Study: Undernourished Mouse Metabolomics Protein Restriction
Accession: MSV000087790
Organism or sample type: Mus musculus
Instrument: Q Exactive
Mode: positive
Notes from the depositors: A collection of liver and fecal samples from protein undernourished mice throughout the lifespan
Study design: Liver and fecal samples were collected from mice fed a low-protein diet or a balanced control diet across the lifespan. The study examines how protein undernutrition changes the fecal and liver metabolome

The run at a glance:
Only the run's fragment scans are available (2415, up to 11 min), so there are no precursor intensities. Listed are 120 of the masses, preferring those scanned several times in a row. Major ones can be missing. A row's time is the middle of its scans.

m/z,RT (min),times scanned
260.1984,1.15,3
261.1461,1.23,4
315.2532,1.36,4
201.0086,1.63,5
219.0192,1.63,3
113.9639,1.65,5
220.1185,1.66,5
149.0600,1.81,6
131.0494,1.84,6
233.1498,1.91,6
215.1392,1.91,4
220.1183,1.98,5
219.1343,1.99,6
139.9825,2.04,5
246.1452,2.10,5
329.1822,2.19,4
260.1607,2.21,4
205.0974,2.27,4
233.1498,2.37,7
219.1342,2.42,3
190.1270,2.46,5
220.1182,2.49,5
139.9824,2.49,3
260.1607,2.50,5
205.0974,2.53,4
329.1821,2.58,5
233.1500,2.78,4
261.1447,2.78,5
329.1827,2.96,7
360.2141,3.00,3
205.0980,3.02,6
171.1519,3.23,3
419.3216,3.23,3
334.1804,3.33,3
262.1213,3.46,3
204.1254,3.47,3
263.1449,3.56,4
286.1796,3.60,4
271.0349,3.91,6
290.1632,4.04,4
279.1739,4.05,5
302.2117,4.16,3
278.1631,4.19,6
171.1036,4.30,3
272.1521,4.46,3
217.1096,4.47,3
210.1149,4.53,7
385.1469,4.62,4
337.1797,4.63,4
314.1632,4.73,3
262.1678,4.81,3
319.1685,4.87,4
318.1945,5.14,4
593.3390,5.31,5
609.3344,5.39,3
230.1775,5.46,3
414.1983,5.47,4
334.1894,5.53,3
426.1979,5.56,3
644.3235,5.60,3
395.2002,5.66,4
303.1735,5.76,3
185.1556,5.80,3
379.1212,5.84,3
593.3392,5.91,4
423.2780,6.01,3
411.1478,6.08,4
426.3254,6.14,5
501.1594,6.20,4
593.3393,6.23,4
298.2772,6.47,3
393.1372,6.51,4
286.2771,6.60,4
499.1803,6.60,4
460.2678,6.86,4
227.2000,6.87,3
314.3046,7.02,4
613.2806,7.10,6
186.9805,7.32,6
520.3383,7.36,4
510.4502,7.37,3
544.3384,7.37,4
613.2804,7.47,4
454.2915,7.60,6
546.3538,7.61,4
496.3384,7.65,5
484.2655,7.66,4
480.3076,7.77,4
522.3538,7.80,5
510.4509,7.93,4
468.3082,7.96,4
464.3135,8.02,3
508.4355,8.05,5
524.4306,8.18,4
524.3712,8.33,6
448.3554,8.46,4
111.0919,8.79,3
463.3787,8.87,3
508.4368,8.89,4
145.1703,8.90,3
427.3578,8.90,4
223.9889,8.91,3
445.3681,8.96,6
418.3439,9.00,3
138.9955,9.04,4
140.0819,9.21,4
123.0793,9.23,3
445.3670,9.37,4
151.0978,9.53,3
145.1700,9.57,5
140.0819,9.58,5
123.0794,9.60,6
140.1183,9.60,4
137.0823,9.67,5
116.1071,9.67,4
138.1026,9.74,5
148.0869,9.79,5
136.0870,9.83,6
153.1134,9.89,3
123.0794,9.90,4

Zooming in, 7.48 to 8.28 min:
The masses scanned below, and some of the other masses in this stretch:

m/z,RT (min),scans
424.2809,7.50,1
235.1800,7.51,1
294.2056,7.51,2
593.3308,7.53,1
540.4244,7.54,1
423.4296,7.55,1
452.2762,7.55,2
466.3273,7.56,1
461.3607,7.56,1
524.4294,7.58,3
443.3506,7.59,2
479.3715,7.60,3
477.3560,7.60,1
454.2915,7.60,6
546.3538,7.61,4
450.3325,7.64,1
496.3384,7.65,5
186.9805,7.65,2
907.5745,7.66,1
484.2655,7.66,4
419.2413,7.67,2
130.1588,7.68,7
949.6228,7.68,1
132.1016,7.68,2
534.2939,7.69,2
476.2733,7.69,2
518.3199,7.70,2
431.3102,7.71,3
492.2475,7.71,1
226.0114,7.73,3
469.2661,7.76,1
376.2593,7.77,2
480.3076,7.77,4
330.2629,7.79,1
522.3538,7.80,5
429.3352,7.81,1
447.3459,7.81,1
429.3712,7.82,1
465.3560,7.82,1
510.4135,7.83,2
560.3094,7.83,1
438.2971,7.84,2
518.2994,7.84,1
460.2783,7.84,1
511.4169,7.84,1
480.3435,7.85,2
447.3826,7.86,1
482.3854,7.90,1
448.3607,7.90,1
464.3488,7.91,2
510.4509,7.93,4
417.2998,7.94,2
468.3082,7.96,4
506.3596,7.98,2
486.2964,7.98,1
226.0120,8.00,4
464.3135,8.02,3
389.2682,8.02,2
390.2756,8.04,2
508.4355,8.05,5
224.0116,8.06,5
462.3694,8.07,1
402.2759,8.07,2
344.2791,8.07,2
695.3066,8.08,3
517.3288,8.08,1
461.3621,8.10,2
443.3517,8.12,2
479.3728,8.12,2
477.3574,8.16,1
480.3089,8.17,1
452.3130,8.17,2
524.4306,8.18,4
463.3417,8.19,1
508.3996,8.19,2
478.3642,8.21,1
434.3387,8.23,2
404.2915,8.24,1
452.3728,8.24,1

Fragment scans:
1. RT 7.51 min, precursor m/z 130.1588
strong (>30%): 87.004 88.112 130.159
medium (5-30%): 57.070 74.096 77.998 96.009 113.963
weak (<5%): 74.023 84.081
The ion is C8H20N+.

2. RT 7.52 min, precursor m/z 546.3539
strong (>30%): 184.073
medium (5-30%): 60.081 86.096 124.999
Ion C28H53NO7P+, likely [M+H]+ of C28H52NO7P; structure open. (p = 0.76). Class: Glycerophospholipids.
Peak formulas, by exact mass: 60.081 = C3H10N+; 86.096 = C5H12N+; 124.999 = C2H6O4P+; 184.073 = C5H15NO4P+

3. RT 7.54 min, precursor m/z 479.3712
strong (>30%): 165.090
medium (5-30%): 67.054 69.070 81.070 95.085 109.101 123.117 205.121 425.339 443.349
[M+H]+ of C29H50O5; a weak lead is Cc1c(C)c2c(c(C)c1O)CCC(C)(CCCC(C)CCCC(C)(O)CCC(O)C(C)(C)O)O2 or something close to it. (p = 0.51).
Peak formulas, by exact mass: 67.054 = C5H7+; 69.070 = C5H9+; 81.070 = C6H9+; 95.085 = C7H11+; 109.101 = C8H13+; 123.117 = C9H15+; 165.090 = C10H13O2+; 205.121 = C13H17O2+; 425.339 = C29H45O2+ (3 H2O lost); 443.349 = C29H47O3+ (2 H2O lost)
Ranked candidates for C29H50O5 [M+H]+: Cc1c(C)c2c(c(C)c1O)CCC(C)(CCCC(C)CCCC(C)(O)CCC(O)C(C)(C)O)O2, p=0.12; CCC(O)C(O)CCC(C)(O)CCCC(C)CCCC1(C)CCc2c(C)c(O)c(C)c(C)c2O1, p=0.06; Cc1c(C)c2c(c(C)c1O)CCC(C)(CCCC(CO)CCCC(CO)CCCC(C)CO)O2, p=0.04; none of these, p=0.78

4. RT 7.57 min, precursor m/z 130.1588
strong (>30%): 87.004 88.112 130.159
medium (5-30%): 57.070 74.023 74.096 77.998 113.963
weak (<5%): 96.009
The ion is C8H20N+.

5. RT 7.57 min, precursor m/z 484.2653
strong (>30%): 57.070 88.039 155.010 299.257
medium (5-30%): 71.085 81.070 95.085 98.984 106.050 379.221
Probably LPS 15:0, C21H42NO9P, as [M+H]+. A better scan would help confirm this. (p = 0.77).
Peak formulas, by exact mass: 57.070 = C4H9+; 71.085 = C5H11+; 81.070 = C6H9+; 88.039 = C3H6NO2+; 95.085 = C7H11+; 98.984 = H4O4P+; 106.050 = C3H8NO3+; 155.010 = C3H8O5P+; 299.257 = C18H35O3+; 379.221 = C18H36O6P+

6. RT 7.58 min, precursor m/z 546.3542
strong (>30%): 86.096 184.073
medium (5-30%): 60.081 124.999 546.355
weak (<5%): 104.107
Ion C28H53NO7P+, likely [M+H]+ of C28H52NO7P; structure open. (p = 0.75). Class: Glycerophospholipids.
Peak formulas, by exact mass: 60.081 = C3H10N+; 86.096 = C5H12N+; 104.107 = C5H14NO+; 124.999 = C2H6O4P+; 184.073 = C5H15NO4P+; 546.355 = precursor

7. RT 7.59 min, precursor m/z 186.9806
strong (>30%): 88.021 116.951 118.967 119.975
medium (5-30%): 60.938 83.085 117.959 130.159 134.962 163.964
Likely inorganic or metal-containing ion. (p = 0.80)

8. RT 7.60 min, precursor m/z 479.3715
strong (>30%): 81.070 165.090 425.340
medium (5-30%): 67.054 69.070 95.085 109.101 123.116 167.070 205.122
[M+H]+ of C29H50O5; a weak lead is Cc1c(C)c2c(c(C)c1O)CCC(C)(CCCC(C)CCCC(C)(O)CCC(O)C(C)(C)O)O2 or something close to it. (p = 0.51). Class: Prenol lipids.
Peak formulas, by exact mass: 67.054 = C5H7+; 69.070 = C5H9+; 81.070 = C6H9+; 95.085 = C7H11+; 109.101 = C8H13+; 123.116 = C9H15+; 165.090 = C10H13O2+; 167.070 = C9H11O3+; 205.122 = C13H17O2+; 425.340 = C29H45O2+ (3 H2O lost)
Ranked candidates for C29H50O5 [M+H]+: Cc1c(C)c2c(c(C)c1O)CCC(C)(CCCC(C)CCCC(C)(O)CCC(O)C(C)(C)O)O2, p=0.12; CCC(O)C(O)CCC(C)(O)CCCC(C)CCCC1(C)CCc2c(C)c(O)c(C)c(C)c2O1, p=0.06; Cc1c(C)c2c(c(C)c1O)CCC(C)(CCCC(CO)CCCC(CO)CCCC(C)CO)O2, p=0.04; none of these, p=0.78

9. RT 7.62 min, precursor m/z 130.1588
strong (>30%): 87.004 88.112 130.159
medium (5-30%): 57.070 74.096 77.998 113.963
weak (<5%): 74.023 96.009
The ion is C8H20N+.

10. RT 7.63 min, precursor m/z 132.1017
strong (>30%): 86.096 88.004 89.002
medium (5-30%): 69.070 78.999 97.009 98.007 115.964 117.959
Ion C6H14NO2+, likely [M+H]+ of C6H13NO2; structure open. Some main peaks are unassigned, so the spectrum may be mixed.

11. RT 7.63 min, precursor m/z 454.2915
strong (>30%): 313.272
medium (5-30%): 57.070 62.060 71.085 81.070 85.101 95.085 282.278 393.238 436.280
Probably LPE 16:0, C21H44NO7P, as [M+H]+. A better scan would help confirm this. (p = 0.81).
Peak formulas, by exact mass: 57.070 = C4H9+; 62.060 = C2H8NO+; 71.085 = C5H11+; 81.070 = C6H9+; 85.101 = C6H13+; 95.085 = C7H11+; 282.278 = C18H36NO+; 313.272 = C19H37O3+; 393.238 = C19H38O6P+ (C2H7NO lost); 436.280 = C21H43NO6P+ (H2O lost)

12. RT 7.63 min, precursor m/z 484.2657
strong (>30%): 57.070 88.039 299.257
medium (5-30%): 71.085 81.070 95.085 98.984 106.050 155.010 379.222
A weak lead: LPS 15:0, C21H42NO9P, [M+H]+. A better scan would help confirm this. (p = 0.56).
Peak formulas, by exact mass: 57.070 = C4H9+; 71.085 = C5H11+; 81.070 = C6H9+; 88.039 = C3H6NO2+; 95.085 = C7H11+; 98.984 = H4O4P+; 106.050 = C3H8NO3+; 155.010 = C3H8O5P+; 299.257 = C18H35O3+; 379.222 = C18H36O6P+

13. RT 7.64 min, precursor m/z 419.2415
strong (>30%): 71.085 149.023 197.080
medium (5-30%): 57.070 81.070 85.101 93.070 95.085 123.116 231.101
Ion C24H35O6+, likely [M+H]+ of C24H34O6; structure open. A better scan would help confirm this. (p = 0.73).
Peak formulas, by exact mass: 57.070 = C4H9+; 71.085 = C5H11+; 81.070 = C6H9+; 85.101 = C6H13+; 93.070 = C7H9+; 95.085 = C7H11+; 123.116 = C9H15+; 149.023 = C8H5O3+; 197.080 = C10H13O4+; 231.101 = C14H15O3+

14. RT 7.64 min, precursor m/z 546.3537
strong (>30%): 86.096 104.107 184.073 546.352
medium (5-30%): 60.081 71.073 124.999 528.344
A weak lead: LPC 18:0, C26H54NO7P, [M+Na]+. A better scan would help confirm this. (p = 0.51).
Peak formulas, by exact mass: 60.081 = C3H10N+; 86.096 = C5H12N+; 104.107 = C5H14NO+; 528.344 = C26H52NNaO6P+ (H2O lost); 546.352 = precursor

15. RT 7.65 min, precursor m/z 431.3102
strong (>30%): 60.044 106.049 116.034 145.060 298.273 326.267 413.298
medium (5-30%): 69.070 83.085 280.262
Ion C22H43N2O6+, likely [M+H]+ of C22H42N2O6; structure open. (p = 0.83). Class: Carboxylic acids and derivatives. A better scan would help confirm this.
Peak formulas, by exact mass: 60.044 = C2H6NO+; 69.070 = C5H9+; 83.085 = C6H11+; 106.049 = C3H8NO3+; 116.034 = C4H6NO3+; 145.060 = C5H9N2O3+; 280.262 = C18H34NO+; 298.273 = C18H36NO2+; 326.267 = C19H36NO3+; 413.298 = C22H41N2O5+ (H2O lost)
Ranked candidates for C22H42N2O6 [M+H]+: N-3-hydroxy-13-methyl-hexadecanoyl glycyl-serine, CC(C)CCCCCCCCCCCC(O)CC(=O)NCC(=O)NC(CO)C(=O)O, p=0.17; CCCCCCCCCCCCCCC(O)CC(=O)NCC(=O)NC(CO)C(=O)O (in silico), p=0.04; none of these, p=0.79

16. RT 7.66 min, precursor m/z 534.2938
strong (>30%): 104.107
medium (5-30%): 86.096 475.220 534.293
A weak lead: LPC 16:0, C24H50NO7P, [M+K]+. A better scan would help confirm this. (p = 0.68).
Peak formulas, by exact mass: 86.096 = C5H12N+; 104.107 = C5H14NO+; 475.220 = C21H41KO7P+ (C3H9N lost); 534.293 = precursor

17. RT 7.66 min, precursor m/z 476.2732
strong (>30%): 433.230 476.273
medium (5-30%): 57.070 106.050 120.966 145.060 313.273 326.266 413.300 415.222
Probably LPE 16:0, C21H44NO7P, as [M+Na]+. This ion alone may not settle the call. (p = 0.80).
Peak formulas, by exact mass: 57.070 = C4H9+; 106.050 = C3H8NO3+; 313.273 = C19H37O3+; 415.222 = C19H37NaO6P+ (C2H7NO lost); 433.230 = C19H39NaO7P+ (C2H5N lost); 476.273 = precursor

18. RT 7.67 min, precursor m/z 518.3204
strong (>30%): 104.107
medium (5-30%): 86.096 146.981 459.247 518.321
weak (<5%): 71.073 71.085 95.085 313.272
Comes out with scan 16, and together they fit one molecule, C24H50NO7P, as [M+K]+ there and [M+Na]+ here. Probably LPC 16:0, C24H50NO7P, as [M+Na]+. (p = 0.72).
Peak formulas, by exact mass: 71.085 = C5H11+; 86.096 = C5H12N+; 95.085 = C7H11+; 104.107 = C5H14NO+; 146.981 = C2H5NaO4P+; 313.272 = C19H37O3+; 459.247 = C21H41NaO7P+ (C3H9N lost); 518.321 = precursor

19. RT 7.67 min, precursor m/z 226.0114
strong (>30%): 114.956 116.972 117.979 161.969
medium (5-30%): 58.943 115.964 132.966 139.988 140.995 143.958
Likely inorganic or metal-containing ion. (p = 0.80)

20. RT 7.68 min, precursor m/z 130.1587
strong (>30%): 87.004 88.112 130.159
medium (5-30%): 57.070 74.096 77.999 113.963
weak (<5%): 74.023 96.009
The ion is C8H20N+. Possibly formed in the source.

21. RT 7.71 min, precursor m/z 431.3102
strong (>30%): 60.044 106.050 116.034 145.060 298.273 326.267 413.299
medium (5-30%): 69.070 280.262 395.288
Best ion formula, uncertain: C22H43N2O6+. A better scan would help confirm this. (p = 0.75).
Peak formulas, by exact mass: 60.044 = C2H6NO+; 69.070 = C5H9+; 106.050 = C3H8NO3+; 116.034 = C4H6NO3+; 145.060 = C5H9N2O3+; 280.262 = C18H34NO+; 298.273 = C18H36NO2+; 326.267 = C19H36NO3+; 395.288 = C22H39N2O4+ (2 H2O lost); 413.299 = C22H41N2O5+ (H2O lost)

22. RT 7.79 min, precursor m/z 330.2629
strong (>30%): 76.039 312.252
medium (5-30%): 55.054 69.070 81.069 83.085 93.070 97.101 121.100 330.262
[M+H]+ of C18H35NO4; a weak lead is 3-hydroxyhexadecanoyl glycine, CCCCCCCCCCCCCC(O)CC(=O)NCC(=O)O or something close to it. (p = 0.61). Class: Carboxylic acids and derivatives.
Peak formulas, by exact mass: 55.054 = C4H7+; 69.070 = C5H9+; 76.039 = C2H6NO2+; 81.069 = C6H9+; 83.085 = C6H11+; 93.070 = C7H9+; 97.101 = C7H13+; 121.100 = C9H13+; 312.252 = C18H34NO3+ (H2O lost); 330.262 = precursor

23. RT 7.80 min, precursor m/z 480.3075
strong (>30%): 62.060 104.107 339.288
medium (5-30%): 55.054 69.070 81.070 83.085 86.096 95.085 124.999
The ion is C23H47NO7P+. (p = 0.91). Class: Glycerophospholipids. A better scan would help confirm this.
Peak formulas, by exact mass: 55.054 = C4H7+; 62.060 = C2H8NO+; 69.070 = C5H9+; 81.070 = C6H9+; 83.085 = C6H11+; 86.096 = C5H12N+; 95.085 = C7H11+; 104.107 = C5H14NO+; 124.999 = C2H6O4P+; 339.288 = C21H39O3+

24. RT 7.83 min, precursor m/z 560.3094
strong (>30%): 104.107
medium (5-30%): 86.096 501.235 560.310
Probably LPC 18:1, C26H52NO7P, as [M+K]+. (p = 0.89).
Peak formulas, by exact mass: 86.096 = C5H12N+; 104.107 = C5H14NO+; 501.235 = C23H43KO7P+ (C3H9N lost); 560.310 = precursor

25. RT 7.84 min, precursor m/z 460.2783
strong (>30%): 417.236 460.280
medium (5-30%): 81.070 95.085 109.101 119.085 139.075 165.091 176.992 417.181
Ion C21H44NNaO6P+, likely [M+Na]+ of C21H44NO6P; structure open. (p = 0.98).
Peak formulas, by exact mass: 81.070 = C6H9+; 95.085 = C7H11+; 109.101 = C8H13+; 139.075 = C8H11O2+; 165.091 = C10H13O2+; 176.992 = C3H7NaO5P+; 417.236 = C19H39NaO6P+ (C2H5N lost); 460.280 = precursor

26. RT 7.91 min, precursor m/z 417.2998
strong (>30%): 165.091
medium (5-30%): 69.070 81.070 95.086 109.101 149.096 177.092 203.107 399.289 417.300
Ion C26H41O4+, likely [M+H]+ of C26H40O4; structure open. (p = 0.85).
Peak formulas, by exact mass: 69.070 = C5H9+; 81.070 = C6H9+; 95.086 = C7H11+; 109.101 = C8H13+; 149.096 = C10H13O+; 165.091 = C10H13O2+; 177.092 = C11H13O2+; 203.107 = C13H15O2+; 399.289 = C26H39O3+ (H2O lost); 417.300 = precursor
Ranked candidates for C26H40O4 [M+H]+: CC(=CCCCCC(C)C(=O)O)CCCC1(C)CCc2c(C)c(O)c(C)c(C)c2O1, p=0.08; CC(=CCCC(C)CCCC1(C)CCc2c(C)c(O)c(C)c(C)c2O1)CCC(=O)O (in silico), p=0.05; none of these, p=0.87

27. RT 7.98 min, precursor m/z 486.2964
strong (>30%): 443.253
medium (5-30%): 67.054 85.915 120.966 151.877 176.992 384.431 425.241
Best ion formula, uncertain: C23H46NNaO6P+. A better scan would help confirm this. (p = 0.79).
Peak formulas, by exact mass: 67.054 = C5H7+; 176.992 = C3H7NaO5P+; 425.241 = C21H39NaO5P+ (C2H7NO lost); 443.253 = C21H41NaO6P+ (C2H5N lost)

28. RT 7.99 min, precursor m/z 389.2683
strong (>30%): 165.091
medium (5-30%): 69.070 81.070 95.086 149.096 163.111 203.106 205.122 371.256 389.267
Ion C24H37O4+, likely [M+H]+ of C24H36O4; structure open. (p = 0.88). Class: Prenol lipids.
Peak formulas, by exact mass: 69.070 = C5H9+; 81.070 = C6H9+; 95.086 = C7H11+; 149.096 = C10H13O+; 163.111 = C11H15O+; 165.091 = C10H13O2+; 203.106 = C13H15O2+; 205.122 = C13H17O2+; 371.256 = C24H35O3+ (H2O lost); 389.267 = precursor
Ranked candidates for C24H36O4 [M+H]+: CC(=CCCC(C)CCCC1(C)CCc2c(C)c(O)c(C)c(C)c2O1)C(=O)O (in silico), p=0.15; none of these, p=0.85

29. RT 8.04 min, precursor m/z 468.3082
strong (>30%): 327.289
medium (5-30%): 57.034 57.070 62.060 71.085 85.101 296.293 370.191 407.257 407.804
Best ion formula, uncertain: C22H47NO7P+. (p = 0.90). Class: Glycerophospholipids. A better scan would help confirm this.
Peak formulas, by exact mass: 57.034 = C3H5O+; 57.070 = C4H9+; 62.060 = C2H8NO+; 71.085 = C5H11+; 85.101 = C6H13+; 296.293 = C19H38NO+; 327.289 = C20H39O3+; 407.257 = C20H40O6P+ (C2H7NO lost)

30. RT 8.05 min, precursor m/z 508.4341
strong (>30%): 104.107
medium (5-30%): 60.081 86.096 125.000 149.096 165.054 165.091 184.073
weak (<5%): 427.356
Best ion formula, uncertain: C31H58NO4+. (p = 0.89). Class: Prenol lipids. A better scan would help confirm this.
Peak formulas, by exact mass: 149.096 = C10H13O+; 165.054 = C9H9O3+; 165.091 = C10H13O2+; 427.356 = C29H47O2+

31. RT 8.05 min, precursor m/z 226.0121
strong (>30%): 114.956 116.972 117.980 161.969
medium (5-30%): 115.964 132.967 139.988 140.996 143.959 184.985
Likely inorganic or metal-containing ion. (p = 0.80)

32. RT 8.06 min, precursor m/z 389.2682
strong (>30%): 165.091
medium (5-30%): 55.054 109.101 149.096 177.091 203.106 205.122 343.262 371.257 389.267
Ion C24H37O4+, likely [M+H]+ of C24H36O4; structure open. (p = 0.87).
Peak formulas, by exact mass: 55.054 = C4H7+; 109.101 = C8H13+; 149.096 = C10H13O+; 165.091 = C10H13O2+; 177.091 = C11H13O2+; 203.106 = C13H15O2+; 205.122 = C13H17O2+; 343.262 = C23H35O2+ (CH2O2 lost); 371.257 = C24H35O3+ (H2O lost); 389.267 = precursor
Ranked candidates for C24H36O4 [M+H]+: CC(=CCCC(C)CCCC1(C)CCc2c(C)c(O)c(C)c(C)c2O1)C(=O)O (in silico), p=0.15; none of these, p=0.85

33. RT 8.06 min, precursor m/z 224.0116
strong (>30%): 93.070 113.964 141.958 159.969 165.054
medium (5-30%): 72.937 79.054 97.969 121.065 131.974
Likely inorganic or metal-containing ion. (p = 0.80)

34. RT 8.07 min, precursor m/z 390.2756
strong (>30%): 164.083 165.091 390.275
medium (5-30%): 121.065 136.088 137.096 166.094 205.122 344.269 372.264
Best ion formula, uncertain: C24H37O4+. The selected precursor is its M+1 isotope peak. (p = 0.74)

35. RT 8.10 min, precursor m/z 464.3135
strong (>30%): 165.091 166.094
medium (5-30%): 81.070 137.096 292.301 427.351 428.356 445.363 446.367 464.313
Best ion formula, uncertain: C23H47NO6P+. (p = 0.55).
Peak formulas, by exact mass: 81.070 = C6H9+; 137.096 = C9H13O+; 165.091 = C10H13O2+; 292.301 = C20H38N+; 464.313 = precursor
Ranked candidates for C23H46NO6P [M+H]+: CCCCCC=CCC=CCCCCCCCCNCCOP(=O)(O)OCC(O)CO (in silico), p=0.12; none of these, p=0.88

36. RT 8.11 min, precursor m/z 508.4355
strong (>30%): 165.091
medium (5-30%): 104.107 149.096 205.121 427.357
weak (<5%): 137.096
Ion C31H58NO4+, likely [M+NH4]+ of C31H54O4; structure open. (p = 0.89).
Peak formulas, by exact mass: 137.096 = C9H13O+; 149.096 = C10H13O+; 165.091 = C10H13O2+; 205.121 = C13H17O2+; 427.357 = C29H47O2+

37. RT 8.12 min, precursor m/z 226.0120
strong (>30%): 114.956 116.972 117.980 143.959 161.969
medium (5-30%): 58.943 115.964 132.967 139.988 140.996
Likely inorganic or metal-containing ion. (p = 0.80)

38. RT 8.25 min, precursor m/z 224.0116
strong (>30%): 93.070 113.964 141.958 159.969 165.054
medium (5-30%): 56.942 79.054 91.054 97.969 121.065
Likely inorganic or metal-containing ion. A better scan would help confirm this. (p = 0.76)

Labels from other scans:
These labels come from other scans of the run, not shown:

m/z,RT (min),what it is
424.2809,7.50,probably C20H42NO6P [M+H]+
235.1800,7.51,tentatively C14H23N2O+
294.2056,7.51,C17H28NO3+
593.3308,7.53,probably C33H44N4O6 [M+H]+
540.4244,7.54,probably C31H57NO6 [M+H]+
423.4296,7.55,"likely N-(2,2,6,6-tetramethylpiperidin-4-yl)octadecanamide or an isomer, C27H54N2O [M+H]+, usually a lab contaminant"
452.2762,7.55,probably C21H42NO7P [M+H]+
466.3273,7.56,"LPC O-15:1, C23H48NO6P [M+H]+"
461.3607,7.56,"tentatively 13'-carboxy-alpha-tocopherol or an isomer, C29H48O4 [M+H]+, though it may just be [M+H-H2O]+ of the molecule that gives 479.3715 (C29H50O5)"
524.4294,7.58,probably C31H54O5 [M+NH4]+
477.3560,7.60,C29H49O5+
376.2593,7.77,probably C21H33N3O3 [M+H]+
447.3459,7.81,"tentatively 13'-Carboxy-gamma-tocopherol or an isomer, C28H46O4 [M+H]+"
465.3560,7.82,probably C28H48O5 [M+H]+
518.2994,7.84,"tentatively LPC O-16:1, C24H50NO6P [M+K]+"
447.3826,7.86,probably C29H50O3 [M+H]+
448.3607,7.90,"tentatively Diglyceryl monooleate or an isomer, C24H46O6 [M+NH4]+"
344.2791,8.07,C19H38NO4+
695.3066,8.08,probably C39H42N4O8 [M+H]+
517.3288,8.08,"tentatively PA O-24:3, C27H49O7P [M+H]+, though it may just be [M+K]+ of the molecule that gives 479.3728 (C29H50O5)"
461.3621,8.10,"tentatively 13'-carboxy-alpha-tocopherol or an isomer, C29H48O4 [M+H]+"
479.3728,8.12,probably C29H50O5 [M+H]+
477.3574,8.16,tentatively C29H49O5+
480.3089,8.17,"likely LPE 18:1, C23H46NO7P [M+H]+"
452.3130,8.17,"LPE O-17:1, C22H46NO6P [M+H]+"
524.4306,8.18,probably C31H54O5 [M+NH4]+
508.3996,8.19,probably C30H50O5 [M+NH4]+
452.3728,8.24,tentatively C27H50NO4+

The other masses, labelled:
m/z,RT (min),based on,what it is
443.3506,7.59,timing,probably [M+H-2H2O]+ of the molecule that gives 479.3715 (C29H50O5)
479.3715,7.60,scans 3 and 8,"tentatively Cc1c(C)c2c(c(C)c1O)CCC(C)(CCCC(C)CCCC(C)(O)CCC(O)C(C)(C)O)O2 or an isomer, C29H50O5 [M+H]+"
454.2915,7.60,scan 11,"likely LPE 16:0, C21H44NO7P [M+H]+"
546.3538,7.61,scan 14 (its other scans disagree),"tentatively LPC 18:0, C26H54NO7P [M+Na]+"
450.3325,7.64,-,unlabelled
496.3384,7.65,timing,probably [M+H]+ of the molecule that gives 518.3199 (likely LPC 16:0)
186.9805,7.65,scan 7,probably an inorganic or metal-containing ion
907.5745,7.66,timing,probably [2M+H]+ of the molecule that gives 454.2915 (likely LPE 16:0)
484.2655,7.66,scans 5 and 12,"likely LPS 15:0, C21H42NO9P [M+H]+"
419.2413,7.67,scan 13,probably C24H34O6 [M+H]+
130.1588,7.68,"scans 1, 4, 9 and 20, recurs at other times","probably C8H20N+ (perhaps background, or a peak's tail)"
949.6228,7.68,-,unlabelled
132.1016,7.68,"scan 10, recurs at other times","probably C6H13NO2 [M+H]+ (the spectrum may be mixed) (perhaps background, or a peak's tail)"
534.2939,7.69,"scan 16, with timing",probably [M+K]+ of the molecule that gives 518.3199 (likely LPC 16:0)
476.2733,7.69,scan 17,"likely LPE 16:0, C21H44NO7P [M+Na]+"
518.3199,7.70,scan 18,"likely LPC 16:0, C24H50NO7P [M+Na]+"
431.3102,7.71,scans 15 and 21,probably C22H42N2O6 [M+H]+
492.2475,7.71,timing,probably [M+K]+ of the molecule that gives 476.2733 (likely LPE 16:0)
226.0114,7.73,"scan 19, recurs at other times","probably an inorganic or metal-containing ion (perhaps background, or a peak's tail)"
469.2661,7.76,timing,probably [M+K]+ of the molecule that gives 431.3102 (C22H42N2O6)
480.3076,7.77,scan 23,probably C23H47NO7P+
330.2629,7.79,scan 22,"tentatively 3-hydroxyhexadecanoyl glycine or an isomer, C18H35NO4 [M+H]+"
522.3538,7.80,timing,probably [M+H]+ of the molecule that gives 560.3094 (likely LPC 18:1)
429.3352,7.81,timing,probably [M+H-H2O]+ of the molecule that gives 447.3459 (tentatively 13'-Carboxy-gamma-tocopherol or an isomer)
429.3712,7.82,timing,probably [M+H-H2O]+ of the molecule that gives 447.3826 (C29H50O3)
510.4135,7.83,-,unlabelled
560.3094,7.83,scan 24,"likely LPC 18:1, C26H52NO7P [M+K]+"
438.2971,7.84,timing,probably [M+H]+ of the molecule that gives 460.2783 (C21H44NO6P)
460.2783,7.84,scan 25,probably C21H44NO6P [M+Na]+
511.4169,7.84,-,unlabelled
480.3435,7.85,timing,probably [M+H]+ of the molecule that gives 518.2994 (tentatively LPC O-16:1)
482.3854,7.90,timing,probably [M+NH4]+ of the molecule that gives 465.3560 (C28H48O5)
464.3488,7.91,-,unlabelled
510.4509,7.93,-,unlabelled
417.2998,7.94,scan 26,probably C26H40O4 [M+H]+
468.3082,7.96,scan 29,tentatively C22H47NO7P+
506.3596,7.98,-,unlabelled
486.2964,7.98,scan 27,tentatively C23H46NNaO6P+
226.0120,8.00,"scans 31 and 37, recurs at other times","probably an inorganic or metal-containing ion (perhaps background, or a peak's tail)"
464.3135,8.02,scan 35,tentatively C23H47NO6P+
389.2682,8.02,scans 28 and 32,probably C24H36O4 [M+H]+
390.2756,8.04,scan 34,perhaps an isotope peak of C24H37O4+
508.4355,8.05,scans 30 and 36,probably C31H54O4 [M+NH4]+
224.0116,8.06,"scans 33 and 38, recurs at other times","probably an inorganic or metal-containing ion (perhaps background, or a peak's tail)"
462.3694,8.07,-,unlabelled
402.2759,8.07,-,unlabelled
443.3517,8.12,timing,probably [M+H-H2O]+ of the molecule that gives 461.3621 (tentatively 13'-carboxy-alpha-tocopherol or an isomer)
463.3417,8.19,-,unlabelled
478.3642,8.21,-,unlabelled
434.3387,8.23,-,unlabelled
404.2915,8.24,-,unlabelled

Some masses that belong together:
- At 7.60 min, 2 masses probably come from one molecule, tentatively Cc1c(C)c2c(c(C)c1O)CCC(C)(CCCC(C)CCCC(C)(O)CCC(O)C(C)(C)O)O2 or an isomer (C29H50O5): 479.3715 [M+H]+ and 443.3506 [M+H-2H2O]+.
- At 7.60 min, 2 masses probably come from one molecule, likely LPE 16:0 (C21H44NO7P): 454.2915 [M+H]+ and 907.5745 [2M+H]+.
- At 7.69 min, 2 masses probably come from one molecule, likely LPE 16:0 (C21H44NO7P): 476.2733 [M+Na]+ and 492.2475 [M+K]+.
- At 7.70 min, 3 masses probably come from one molecule, likely LPC 16:0 (C24H50NO7P): 518.3199 [M+Na]+, 496.3384 [M+H]+ and 534.2939 [M+K]+.
- At 7.71 min, 2 masses probably come from one molecule, C22H42N2O6: 431.3102 [M+H]+ and 469.2661 [M+K]+.
- At 7.81 min, 2 masses probably come from one molecule, tentatively 13'-Carboxy-gamma-tocopherol or an isomer (C28H46O4): 447.3459 [M+H]+ and 429.3352 [M+H-H2O]+.
- At 7.82 min, 2 masses probably come from one molecule, C28H48O5: 465.3560 [M+H]+ and 482.3854 [M+NH4]+.
- At 7.83 min, 2 masses probably come from one molecule, likely LPC 18:1 (C26H52NO7P): 560.3094 [M+K]+ and 522.3538 [M+H]+.
- At 7.84 min, 2 masses probably come from one molecule, tentatively LPC O-16:1 (C24H50NO6P): 518.2994 [M+K]+ and 480.3435 [M+H]+.
- At 7.84 min, 2 masses probably come from one molecule, C21H44NO6P: 460.2783 [M+Na]+ and 438.2971 [M+H]+.
- At 7.86 min, 2 masses probably come from one molecule, C29H50O3: 447.3826 [M+H]+ and 429.3712 [M+H-H2O]+.
- At 8.10 min, 2 masses probably come from one molecule, tentatively 13'-carboxy-alpha-tocopherol or an isomer (C29H48O4): 461.3621 [M+H]+ and 443.3517 [M+H-H2O]+.